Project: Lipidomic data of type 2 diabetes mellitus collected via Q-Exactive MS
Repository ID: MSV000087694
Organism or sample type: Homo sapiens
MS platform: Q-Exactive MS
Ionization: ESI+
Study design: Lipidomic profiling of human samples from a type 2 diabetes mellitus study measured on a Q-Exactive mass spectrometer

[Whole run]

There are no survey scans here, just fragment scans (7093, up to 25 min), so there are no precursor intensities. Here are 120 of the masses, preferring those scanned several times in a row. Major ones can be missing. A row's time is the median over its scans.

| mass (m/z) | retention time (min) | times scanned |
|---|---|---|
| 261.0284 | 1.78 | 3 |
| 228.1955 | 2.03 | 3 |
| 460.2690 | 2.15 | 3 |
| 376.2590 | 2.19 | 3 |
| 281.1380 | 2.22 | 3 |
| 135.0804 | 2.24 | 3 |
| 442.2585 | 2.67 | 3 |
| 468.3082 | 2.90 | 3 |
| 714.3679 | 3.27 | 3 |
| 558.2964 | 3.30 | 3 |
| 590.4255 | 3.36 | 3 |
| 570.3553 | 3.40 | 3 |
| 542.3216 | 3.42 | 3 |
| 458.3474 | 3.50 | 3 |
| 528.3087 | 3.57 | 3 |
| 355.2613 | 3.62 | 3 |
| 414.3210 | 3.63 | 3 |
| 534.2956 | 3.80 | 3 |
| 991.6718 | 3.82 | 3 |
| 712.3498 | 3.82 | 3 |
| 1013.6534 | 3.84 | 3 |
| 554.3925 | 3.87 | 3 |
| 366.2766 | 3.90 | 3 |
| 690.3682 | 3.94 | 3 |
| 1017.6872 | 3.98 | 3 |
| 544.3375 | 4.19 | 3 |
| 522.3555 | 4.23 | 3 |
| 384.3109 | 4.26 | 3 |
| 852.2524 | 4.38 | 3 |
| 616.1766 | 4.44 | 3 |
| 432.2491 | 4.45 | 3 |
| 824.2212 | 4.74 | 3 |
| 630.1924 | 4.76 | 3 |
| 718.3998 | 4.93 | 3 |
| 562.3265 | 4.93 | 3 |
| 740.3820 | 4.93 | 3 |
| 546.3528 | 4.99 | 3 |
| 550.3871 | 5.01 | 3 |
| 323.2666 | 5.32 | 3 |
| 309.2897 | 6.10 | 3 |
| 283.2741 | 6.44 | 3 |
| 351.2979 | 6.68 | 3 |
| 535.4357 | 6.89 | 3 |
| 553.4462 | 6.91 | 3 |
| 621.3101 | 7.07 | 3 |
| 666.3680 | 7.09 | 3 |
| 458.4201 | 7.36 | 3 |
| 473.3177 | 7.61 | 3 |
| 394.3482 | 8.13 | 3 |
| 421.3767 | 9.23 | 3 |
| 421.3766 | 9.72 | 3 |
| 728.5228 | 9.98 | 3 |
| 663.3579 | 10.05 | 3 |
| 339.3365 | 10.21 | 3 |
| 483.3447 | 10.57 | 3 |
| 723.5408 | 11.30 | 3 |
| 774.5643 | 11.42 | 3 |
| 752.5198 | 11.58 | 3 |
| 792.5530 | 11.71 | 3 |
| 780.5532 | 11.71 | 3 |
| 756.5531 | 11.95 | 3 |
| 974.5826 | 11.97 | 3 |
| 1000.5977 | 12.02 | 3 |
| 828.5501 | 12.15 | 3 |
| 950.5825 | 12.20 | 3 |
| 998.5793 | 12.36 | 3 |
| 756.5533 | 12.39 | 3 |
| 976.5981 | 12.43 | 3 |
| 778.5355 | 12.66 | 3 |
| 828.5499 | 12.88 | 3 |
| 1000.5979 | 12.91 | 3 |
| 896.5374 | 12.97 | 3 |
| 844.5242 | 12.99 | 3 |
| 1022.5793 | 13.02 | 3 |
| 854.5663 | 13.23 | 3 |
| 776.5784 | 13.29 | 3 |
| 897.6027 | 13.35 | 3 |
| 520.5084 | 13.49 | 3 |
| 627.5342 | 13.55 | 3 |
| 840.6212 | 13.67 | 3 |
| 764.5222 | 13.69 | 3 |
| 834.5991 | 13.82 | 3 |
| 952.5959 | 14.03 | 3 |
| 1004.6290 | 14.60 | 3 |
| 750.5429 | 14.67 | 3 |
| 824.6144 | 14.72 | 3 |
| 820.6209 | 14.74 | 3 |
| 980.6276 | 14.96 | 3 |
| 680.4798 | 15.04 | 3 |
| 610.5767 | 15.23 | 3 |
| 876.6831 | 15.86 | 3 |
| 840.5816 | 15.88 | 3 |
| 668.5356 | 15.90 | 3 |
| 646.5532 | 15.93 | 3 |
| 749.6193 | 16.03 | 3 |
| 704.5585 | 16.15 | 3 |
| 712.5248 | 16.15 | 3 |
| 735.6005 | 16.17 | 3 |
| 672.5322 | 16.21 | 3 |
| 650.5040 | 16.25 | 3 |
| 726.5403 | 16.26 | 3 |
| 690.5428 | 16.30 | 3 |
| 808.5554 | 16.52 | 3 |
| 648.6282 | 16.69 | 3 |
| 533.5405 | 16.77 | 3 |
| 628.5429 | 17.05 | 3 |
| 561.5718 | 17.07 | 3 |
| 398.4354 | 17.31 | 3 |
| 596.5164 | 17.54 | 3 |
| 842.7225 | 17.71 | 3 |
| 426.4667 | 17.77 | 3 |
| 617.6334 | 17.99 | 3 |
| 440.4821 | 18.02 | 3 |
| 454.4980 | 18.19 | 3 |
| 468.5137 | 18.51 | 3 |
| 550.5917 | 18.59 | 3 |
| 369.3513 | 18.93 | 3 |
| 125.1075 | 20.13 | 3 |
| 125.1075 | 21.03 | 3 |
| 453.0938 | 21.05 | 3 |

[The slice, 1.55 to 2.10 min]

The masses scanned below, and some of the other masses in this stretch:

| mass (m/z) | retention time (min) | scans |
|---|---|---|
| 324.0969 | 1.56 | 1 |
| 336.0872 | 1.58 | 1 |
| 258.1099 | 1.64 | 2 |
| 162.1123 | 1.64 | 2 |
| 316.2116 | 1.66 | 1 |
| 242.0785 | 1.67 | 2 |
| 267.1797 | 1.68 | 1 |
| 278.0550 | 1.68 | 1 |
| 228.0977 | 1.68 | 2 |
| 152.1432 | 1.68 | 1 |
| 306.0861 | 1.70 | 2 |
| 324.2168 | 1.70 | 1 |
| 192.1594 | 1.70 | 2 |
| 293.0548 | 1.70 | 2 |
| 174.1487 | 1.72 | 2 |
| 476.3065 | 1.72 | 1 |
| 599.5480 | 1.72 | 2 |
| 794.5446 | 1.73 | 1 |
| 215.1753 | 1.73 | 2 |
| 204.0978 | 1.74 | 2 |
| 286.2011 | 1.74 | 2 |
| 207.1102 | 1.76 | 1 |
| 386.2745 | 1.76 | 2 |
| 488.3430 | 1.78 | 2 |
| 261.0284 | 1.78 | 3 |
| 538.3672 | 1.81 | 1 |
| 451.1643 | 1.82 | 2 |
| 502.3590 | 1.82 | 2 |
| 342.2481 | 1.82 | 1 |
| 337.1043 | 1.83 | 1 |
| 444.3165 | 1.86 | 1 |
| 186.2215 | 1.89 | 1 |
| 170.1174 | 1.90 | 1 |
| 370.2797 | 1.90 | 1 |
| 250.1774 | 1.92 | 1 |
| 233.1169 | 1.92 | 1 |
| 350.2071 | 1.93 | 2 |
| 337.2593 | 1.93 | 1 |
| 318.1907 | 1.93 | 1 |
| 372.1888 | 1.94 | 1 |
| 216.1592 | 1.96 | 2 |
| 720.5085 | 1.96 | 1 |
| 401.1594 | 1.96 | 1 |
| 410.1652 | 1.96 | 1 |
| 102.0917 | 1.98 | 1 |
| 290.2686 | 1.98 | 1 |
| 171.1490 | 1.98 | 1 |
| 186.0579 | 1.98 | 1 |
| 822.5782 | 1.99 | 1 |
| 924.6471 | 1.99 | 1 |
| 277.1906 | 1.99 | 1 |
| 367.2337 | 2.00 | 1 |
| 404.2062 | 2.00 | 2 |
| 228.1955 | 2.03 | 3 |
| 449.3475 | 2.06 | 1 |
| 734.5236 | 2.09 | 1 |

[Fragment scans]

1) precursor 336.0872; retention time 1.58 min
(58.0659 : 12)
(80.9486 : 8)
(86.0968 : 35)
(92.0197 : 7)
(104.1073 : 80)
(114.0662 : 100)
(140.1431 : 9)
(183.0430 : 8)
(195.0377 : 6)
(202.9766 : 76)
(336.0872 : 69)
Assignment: Low-mass fragments fit 114.0662 C4H8N3O+, 104.1073 C5H14NO+, 86.0968 C5H12N+. Often a marker: 104.1073 (choline), 86.0968 (leucine or isoleucine immonium); isomers are possible. No formula scored well. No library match.

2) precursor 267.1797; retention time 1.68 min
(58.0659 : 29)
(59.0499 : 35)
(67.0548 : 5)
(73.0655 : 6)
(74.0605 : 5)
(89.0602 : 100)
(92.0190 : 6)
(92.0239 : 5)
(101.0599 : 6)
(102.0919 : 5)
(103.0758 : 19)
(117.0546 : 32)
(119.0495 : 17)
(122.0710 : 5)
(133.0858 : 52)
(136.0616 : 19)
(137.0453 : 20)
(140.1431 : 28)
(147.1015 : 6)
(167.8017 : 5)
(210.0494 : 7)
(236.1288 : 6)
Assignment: Ion C12H27O6+, likely [M+H]+ of C12H26O6; structure open.
Structure candidates for C12H26O6 [M+H]+, most likely first: 20% 2,5,8,11,14,17-Hexaoxaoctadecane, COCCOCCOCCOCCOCCOC; 5% COCCOCCOCCCOCCOCCO (in silico); 75% not listed
Fragment ions: 147.1015 = C7H15O3+ (C5H12O3 lost); 137.0453 = C4H9O5+ (C8H18O lost); 133.0858 = C6H13O3+ (C6H14O3 lost); 119.0495 = C8H7O+; 117.0546 = C5H9O3+; 103.0758 = C5H11O2+ (C7H16O4 lost); 101.0599 = C5H9O2+; 89.0602 = C4H9O2+ (C8H18O4 lost); 73.0655 = C4H9O+ (C8H18O5 lost); 67.0548 = C5H7+; 59.0499 = C3H7O+

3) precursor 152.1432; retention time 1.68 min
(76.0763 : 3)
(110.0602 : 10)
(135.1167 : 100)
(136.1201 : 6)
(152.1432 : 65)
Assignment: Best ion formula, uncertain: C10H18N+. May be an in-source fragment.
Fragment ions: 152.1432 = C10H18N+ (precursor); 135.1167 = C10H15+ (NH3 lost)

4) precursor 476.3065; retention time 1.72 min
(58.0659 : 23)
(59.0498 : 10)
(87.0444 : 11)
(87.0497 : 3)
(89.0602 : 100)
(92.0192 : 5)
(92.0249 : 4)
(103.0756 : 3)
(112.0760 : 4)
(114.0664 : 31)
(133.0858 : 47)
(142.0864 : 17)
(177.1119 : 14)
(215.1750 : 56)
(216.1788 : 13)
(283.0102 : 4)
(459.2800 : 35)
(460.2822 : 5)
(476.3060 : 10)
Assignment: Best ion formula, uncertain: C20H46NO11+. Likely class: Organooxygen compounds.
Fragment ions: 476.3060 = C20H46NO11+ (precursor); 459.2800 = C20H43O11+ (NH3 lost); 177.1119 = C8H17O4+; 133.0858 = C6H13O3+; 89.0602 = C4H9O2+; 87.0444 = C4H7O2+; 59.0498 = C3H7O+

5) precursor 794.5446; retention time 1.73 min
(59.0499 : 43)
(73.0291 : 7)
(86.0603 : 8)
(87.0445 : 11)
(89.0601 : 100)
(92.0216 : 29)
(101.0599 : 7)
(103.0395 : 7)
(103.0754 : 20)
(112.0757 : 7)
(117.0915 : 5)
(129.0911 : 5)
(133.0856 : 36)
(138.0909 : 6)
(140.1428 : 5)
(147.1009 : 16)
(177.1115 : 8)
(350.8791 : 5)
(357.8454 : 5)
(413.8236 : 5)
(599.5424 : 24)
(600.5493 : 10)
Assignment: Low-mass fragments fit 117.0915 C6H13O2+, 112.0757 C6H10NO+, 103.0754 C5H11O2+, 103.0395 C4H7O3+, 101.0599 C5H9O2+, 89.0601 C4H9O2+, 87.0445 C4H7O2+, 86.0603 C4H8NO+, 73.0291 C3H5O2+. Often a marker: 89.0601 (polyethylene glycol unit); isomers are possible. No formula scored well. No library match.

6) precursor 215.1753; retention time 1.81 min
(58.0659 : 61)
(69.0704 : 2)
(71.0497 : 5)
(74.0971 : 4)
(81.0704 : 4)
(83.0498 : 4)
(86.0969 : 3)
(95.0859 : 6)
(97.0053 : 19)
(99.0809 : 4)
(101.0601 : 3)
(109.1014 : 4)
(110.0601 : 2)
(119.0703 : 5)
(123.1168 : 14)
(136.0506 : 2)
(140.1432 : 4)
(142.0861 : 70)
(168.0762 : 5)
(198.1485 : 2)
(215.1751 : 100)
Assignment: Ion formula C11H23N2O2+; adduct and structure open.
Fragment ions: 215.1751 = C11H23N2O2+ (precursor); 142.0861 = C7H12NO2+ (C4H11N lost); 140.1432 = C9H18N+ (C2H5NO2 lost); 123.1168 = C9H15+ (C2H8N2O2 lost); 109.1014 = C8H13+ (C3H10N2O2 lost); 101.0601 = C5H9O2+ (C6H14N2 lost); 99.0809 = C6H11O+ (C5H12N2O lost); 95.0859 = C7H11+ (C4H12N2O2 lost); 86.0969 = C5H12N+ (C6H11NO2 lost); 83.0498 = C5H7O+ (C6H16N2O lost); 81.0704 = C6H9+ (C5H14N2O2 lost); 74.0971 = C4H12N+ (C7H11NO2 lost); 71.0497 = C4H7O+ (C7H16N2O lost); 58.0659 = C3H8N+ (C8H15NO2 lost)

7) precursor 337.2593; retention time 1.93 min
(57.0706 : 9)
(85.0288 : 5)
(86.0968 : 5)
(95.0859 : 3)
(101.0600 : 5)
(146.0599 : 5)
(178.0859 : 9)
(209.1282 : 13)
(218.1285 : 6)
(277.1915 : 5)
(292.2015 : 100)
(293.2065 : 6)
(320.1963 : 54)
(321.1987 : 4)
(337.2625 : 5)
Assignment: Neutral losses: C2H7N to 292.2015. Low-mass fragments fit 85.0288 C4H5O2+, 57.0706 C4H9+. No formula scored well. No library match.

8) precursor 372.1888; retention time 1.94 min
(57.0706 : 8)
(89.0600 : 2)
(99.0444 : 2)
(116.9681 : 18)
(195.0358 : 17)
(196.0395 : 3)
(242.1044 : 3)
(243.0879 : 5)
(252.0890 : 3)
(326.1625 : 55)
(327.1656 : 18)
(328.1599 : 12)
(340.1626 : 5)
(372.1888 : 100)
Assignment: Ion formula C18H27N3NaO4+; adduct and structure open. Another ion of the same compound would help confirm this.

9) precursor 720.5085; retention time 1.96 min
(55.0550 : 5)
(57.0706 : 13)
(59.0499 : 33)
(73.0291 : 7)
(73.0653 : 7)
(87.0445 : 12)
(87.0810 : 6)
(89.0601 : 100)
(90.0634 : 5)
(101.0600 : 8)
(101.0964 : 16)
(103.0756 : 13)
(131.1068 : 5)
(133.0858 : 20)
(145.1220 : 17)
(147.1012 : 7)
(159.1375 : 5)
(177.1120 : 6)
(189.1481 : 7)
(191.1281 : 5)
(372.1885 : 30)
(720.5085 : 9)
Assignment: Best ion formula, uncertain: C34H74NO14+.
Structure candidates for C34H70O14 [M+NH4]+, most likely first: 7% CCCCOCCOCCOCCOCCOCCOCCOCCOCCOCCOCCOCCOCCOCCOCCCC (in silico); 4% CCCCOCCOCC(C)OCC(C)OCC(C)OCC(C)OCCOCCOCCOCCOCCOCCOCCOCCO; 89% not listed
Fragment ions: 720.5085 = C34H74NO14+ (precursor); 191.1281 = C9H19O4+; 189.1481 = C10H21O3+; 177.1120 = C8H17O4+; 159.1375 = C9H19O2+; 147.1012 = C7H15O3+; 145.1220 = C8H17O2+; 133.0858 = C6H13O3+; 131.1068 = C7H15O2+; 103.0756 = C5H11O2+; 101.0964 = C6H13O+; 101.0600 = C5H9O2+; 89.0601 = C4H9O2+; 87.0810 = C5H11O+; 87.0445 = C4H7O2+; 73.0653 = C4H9O+; 73.0291 = C3H5O2+; 59.0499 = C3H7O+; 57.0706 = C4H9+; 55.0550 = C4H7+

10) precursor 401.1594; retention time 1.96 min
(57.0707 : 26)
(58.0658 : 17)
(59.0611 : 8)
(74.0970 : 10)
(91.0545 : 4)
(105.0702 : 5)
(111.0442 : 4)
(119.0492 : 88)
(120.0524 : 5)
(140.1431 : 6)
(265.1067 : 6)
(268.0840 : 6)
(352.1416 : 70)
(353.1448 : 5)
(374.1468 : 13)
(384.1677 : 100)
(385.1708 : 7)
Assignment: Ion formula C22H25O7+; adduct and structure open. This scan alone may not settle the call. Some main peaks are unassigned, so the spectrum may be mixed.

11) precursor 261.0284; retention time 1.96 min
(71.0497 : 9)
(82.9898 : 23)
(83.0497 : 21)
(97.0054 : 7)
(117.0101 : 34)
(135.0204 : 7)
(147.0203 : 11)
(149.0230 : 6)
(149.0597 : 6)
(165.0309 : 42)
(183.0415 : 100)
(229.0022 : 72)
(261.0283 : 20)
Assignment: Likely calcium adduct ion: CaC8H13O7+.

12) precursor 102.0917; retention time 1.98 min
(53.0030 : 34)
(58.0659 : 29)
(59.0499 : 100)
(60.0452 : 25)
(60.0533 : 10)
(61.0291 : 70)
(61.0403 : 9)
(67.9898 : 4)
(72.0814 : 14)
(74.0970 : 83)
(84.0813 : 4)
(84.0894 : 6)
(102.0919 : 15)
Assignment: Best ion formula, uncertain: C5H12NO+.
Fragment ions: 102.0919 = C5H12NO+ (precursor); 84.0813 = C5H10N+ (H2O lost); 74.0970 = C4H12N+ (CO lost); 72.0814 = C4H10N+ (CH2O lost); 60.0452 = C2H6NO+ (C3H6 lost); 59.0499 = C3H7O+ (C2H5N lost); 58.0659 = C3H8N+ (C2H4O lost)

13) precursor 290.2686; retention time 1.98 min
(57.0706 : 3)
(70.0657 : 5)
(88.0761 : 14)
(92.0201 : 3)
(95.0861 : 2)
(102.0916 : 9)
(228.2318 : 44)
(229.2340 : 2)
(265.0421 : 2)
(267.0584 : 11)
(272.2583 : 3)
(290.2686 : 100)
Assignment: Ion formula C16H36NO3+; adduct and structure open.

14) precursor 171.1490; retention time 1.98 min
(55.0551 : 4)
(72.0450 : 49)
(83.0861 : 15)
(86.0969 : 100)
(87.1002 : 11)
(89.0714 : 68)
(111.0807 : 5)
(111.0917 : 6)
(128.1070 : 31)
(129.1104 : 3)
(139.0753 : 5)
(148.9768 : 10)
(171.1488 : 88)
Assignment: Ion C9H19N2O+, likely [M+H]+ of C9H18N2O; structure open.
Fragment ions: 171.1488 = C9H19N2O+ (precursor); 128.1070 = C7H14NO+ (C2H5N lost); 111.0917 = C6H11N2+ (C3H8O lost); 111.0807 = C7H11O+ (C2H8N2 lost); 89.0714 = C3H9N2O+ (C6H10 lost); 86.0969 = C5H12N+ (C4H7NO lost); 83.0861 = C6H11+ (C3H8N2O lost); 72.0450 = C3H6NO+ (C6H13N lost)

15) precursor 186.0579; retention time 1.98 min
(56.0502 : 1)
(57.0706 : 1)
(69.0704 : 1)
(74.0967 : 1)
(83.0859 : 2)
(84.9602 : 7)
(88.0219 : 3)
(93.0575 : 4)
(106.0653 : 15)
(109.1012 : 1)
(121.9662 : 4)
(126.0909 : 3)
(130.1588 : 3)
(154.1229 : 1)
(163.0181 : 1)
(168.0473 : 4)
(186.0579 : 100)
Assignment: Best ion formula, uncertain: C8H12NO2S+.
Fragment ions: 186.0579 = C8H12NO2S+ (precursor); 168.0473 = C8H10NOS+ (H2O lost); 126.0909 = C7H12NO+ (COS lost); 106.0653 = C7H8N+ (CH4O2S lost); 93.0575 = C6H7N+•; 88.0219 = C3H6NS+ (C5H6O2 lost); 83.0859 = C6H11+ (C2HNO2S lost); 57.0706 = C4H9+ (C4H3NO2S lost)

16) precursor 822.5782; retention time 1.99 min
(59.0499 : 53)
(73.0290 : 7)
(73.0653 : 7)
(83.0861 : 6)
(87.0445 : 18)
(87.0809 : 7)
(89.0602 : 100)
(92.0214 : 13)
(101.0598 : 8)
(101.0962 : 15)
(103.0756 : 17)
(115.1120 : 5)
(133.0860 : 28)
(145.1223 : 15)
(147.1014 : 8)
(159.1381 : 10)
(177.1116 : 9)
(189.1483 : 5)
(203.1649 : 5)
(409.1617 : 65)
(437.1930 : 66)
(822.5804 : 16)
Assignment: Low-mass fragments fit 159.1381 C9H19O2+, 145.1223 C8H17O2+, 133.0860 C6H13O3+, 115.1120 C7H15O+, 103.0756 C5H11O2+, 101.0962 C6H13O+, 101.0598 C5H9O2+, 89.0602 C4H9O2+, 87.0809 C5H11O+, 87.0445 C4H7O2+, 83.0861 C6H11+, 73.0653 C4H9O+, 73.0290 C3H5O2+. Often a marker: 133.0860 (polyethylene glycol unit), 89.0602 (polyethylene glycol unit); isomers are possible. No formula scored well. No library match.

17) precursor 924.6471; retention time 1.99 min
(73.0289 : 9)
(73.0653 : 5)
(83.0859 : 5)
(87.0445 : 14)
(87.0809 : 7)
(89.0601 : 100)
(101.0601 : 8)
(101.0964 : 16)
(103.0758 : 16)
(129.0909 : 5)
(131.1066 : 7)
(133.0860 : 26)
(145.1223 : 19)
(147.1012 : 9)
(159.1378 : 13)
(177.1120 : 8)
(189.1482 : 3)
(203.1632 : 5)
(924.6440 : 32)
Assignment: Best ion formula, uncertain: C44H94NO18+.
Fragment ions: 924.6440 = C44H94NO18+ (precursor); 177.1120 = C8H17O4+; 159.1378 = C9H19O2+; 147.1012 = C7H15O3+; 145.1223 = C8H17O2+; 133.0860 = C6H13O3+; 131.1066 = C7H15O2+; 129.0909 = C7H13O2+; 103.0758 = C5H11O2+; 101.0964 = C6H13O+; 101.0601 = C5H9O2+; 89.0601 = C4H9O2+; 87.0809 = C5H11O+; 87.0445 = C4H7O2+; 83.0859 = C6H11+; 73.0653 = C4H9O+; 73.0289 = C3H5O2+

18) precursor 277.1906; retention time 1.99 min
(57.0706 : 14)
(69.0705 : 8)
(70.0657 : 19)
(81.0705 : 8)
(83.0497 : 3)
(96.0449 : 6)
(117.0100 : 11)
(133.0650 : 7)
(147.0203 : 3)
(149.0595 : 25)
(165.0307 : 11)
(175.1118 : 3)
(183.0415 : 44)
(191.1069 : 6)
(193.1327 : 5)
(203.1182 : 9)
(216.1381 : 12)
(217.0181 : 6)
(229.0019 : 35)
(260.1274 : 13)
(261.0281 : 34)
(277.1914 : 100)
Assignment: Best ion formula, uncertain: C16H25N2O2+. Another ion of the same compound would help confirm this.

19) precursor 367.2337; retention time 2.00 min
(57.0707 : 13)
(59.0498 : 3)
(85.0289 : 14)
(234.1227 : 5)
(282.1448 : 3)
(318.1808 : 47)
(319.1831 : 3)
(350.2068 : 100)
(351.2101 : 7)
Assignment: Best ion formula, uncertain: C18H31N4O4+.

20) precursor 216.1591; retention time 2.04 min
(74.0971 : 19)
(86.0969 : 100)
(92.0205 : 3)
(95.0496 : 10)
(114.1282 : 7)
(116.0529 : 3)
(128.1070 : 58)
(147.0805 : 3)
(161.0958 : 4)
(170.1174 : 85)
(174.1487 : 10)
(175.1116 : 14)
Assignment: Ethyl 3-(N-butylacetamido)propionate, CCCCN(CCC(=O)OCC)C(C)=O; C11H21NO3, [M+H]+. No standard was run. Likely class: Carboxylic acids and derivatives.
Structure candidates for C11H21NO3 [M+H]+, most likely first: 93% Ethyl 3-(N-butylacetamido)propionate, CCCCN(CCC(=O)OCC)C(C)=O; 7% not listed
Fragment ions: 174.1487 = C9H20NO2+ (C2H2O lost); 170.1174 = C9H16NO2+ (C2H6O lost); 128.1070 = C7H14NO+ (C4H8O2 lost); 114.1282 = C7H16N+ (C4H6O3 lost); 95.0496 = C6H7O+; 86.0969 = C5H12N+ (C6H10O3 lost); 74.0971 = C4H12N+ (C7H10O3 lost)

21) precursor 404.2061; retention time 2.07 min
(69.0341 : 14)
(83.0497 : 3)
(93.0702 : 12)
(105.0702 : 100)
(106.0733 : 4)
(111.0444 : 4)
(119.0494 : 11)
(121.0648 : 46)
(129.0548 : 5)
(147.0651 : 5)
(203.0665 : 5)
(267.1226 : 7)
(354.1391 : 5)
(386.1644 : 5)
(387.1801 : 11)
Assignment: Ion C22H30NO6+, likely [M+NH4]+ of C22H26O6; structure open.
Structure candidates for C22H26O6 [M+NH4]+, most likely first: 47% Cc1ccc(C2OC3COC(c4ccc(C)cc4)OC3C(C(O)CO)O2)cc1; 9% Cc1ccc(C2OCC(C(O)C(O)C3COC(c4ccc(C)cc4)O3)O2)cc1; 4% Cc1ccccc1C1OC2COC(c3ccccc3C)OC2C(C(O)CO)O1; 3% Cc1ccc(C2OCC(C3OC(c4ccc(C)cc4)OC3C(O)CO)O2)cc1; 37% not listed
Fragment ions: 387.1801 = C22H27O6+ (NH3 lost); 267.1226 = C14H19O5+ (C8H11NO lost); 147.0651 = C6H11O4+; 129.0548 = C6H9O3+; 121.0648 = C8H9O+; 119.0494 = C8H7O+; 105.0702 = C8H9+; 93.0702 = C7H9+; 69.0341 = C4H5O+

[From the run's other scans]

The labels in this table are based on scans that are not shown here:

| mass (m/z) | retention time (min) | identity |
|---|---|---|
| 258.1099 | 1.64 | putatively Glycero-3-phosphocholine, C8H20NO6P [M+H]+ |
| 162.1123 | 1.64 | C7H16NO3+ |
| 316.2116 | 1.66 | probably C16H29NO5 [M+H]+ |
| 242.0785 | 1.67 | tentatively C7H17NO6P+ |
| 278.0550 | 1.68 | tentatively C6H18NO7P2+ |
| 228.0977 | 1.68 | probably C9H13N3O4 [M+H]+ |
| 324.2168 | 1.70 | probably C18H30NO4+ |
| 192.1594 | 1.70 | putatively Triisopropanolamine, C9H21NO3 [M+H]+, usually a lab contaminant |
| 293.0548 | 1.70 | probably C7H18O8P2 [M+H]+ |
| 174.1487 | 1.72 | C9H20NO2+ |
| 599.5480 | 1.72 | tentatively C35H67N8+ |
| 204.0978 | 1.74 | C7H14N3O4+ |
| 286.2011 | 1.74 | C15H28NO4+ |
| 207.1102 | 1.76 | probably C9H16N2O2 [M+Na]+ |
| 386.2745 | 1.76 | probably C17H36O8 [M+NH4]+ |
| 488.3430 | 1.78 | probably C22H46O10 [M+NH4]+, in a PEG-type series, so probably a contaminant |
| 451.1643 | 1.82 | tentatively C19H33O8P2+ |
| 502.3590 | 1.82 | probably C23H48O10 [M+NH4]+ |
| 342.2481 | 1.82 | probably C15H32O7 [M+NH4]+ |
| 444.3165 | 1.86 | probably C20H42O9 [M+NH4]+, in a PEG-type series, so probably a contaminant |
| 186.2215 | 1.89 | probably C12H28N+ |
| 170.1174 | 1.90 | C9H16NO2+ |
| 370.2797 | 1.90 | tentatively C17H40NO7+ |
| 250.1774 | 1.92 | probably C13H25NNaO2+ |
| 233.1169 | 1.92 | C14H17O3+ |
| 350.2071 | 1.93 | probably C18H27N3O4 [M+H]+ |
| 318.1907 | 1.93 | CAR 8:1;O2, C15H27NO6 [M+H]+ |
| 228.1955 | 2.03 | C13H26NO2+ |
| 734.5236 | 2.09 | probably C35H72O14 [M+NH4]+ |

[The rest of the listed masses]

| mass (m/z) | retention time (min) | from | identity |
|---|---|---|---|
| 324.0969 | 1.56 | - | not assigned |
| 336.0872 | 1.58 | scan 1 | not assigned |
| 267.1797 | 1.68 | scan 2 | probably C12H26O6 [M+H]+ |
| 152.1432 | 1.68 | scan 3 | tentatively C10H18N+ |
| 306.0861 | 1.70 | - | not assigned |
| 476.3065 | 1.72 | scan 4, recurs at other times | tentatively C20H46NO11+ (perhaps background, or a peak's tail) |
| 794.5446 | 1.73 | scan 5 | not assigned |
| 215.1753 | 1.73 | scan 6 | C11H23N2O2+ |
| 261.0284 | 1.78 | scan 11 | probably a calcium adduct ion |
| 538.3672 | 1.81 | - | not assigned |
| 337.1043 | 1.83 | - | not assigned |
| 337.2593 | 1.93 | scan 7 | not assigned |
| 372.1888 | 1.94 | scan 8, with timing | probably [M+Na]+ of the molecule that gives 350.2071 (C18H27N3O4) |
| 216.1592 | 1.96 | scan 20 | Ethyl 3-(N-butylacetamido)propionate, C11H21NO3 [M+H]+ |
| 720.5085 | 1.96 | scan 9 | tentatively C34H74NO14+ |
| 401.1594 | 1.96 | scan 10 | probably C22H25O7+ (the spectrum may be mixed) |
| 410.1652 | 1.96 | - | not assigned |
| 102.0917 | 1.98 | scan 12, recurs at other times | tentatively C5H12NO+ (perhaps background, or a peak's tail) |
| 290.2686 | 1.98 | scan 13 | probably C16H36NO3+ |
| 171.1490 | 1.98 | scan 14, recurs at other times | probably C9H18N2O [M+H]+ (perhaps background, or a peak's tail) |
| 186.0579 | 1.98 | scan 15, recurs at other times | tentatively C8H12NO2S+ (perhaps background, or a peak's tail) |
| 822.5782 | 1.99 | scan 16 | not assigned |
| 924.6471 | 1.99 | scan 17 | tentatively C44H94NO18+ |
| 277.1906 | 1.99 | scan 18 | tentatively C16H25N2O2+ |
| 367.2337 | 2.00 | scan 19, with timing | probably [M+NH4]+ of the molecule that gives 350.2071 (C18H27N3O4) |
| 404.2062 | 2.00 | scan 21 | probably C22H26O6 [M+NH4]+ |
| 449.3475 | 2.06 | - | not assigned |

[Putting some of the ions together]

- At 1.93 min, 3 masses probably come from one molecule, C18H27N3O4: 350.2071 [M+H]+, 372.1888 [M+Na]+ and 367.2337 [M+NH4]+.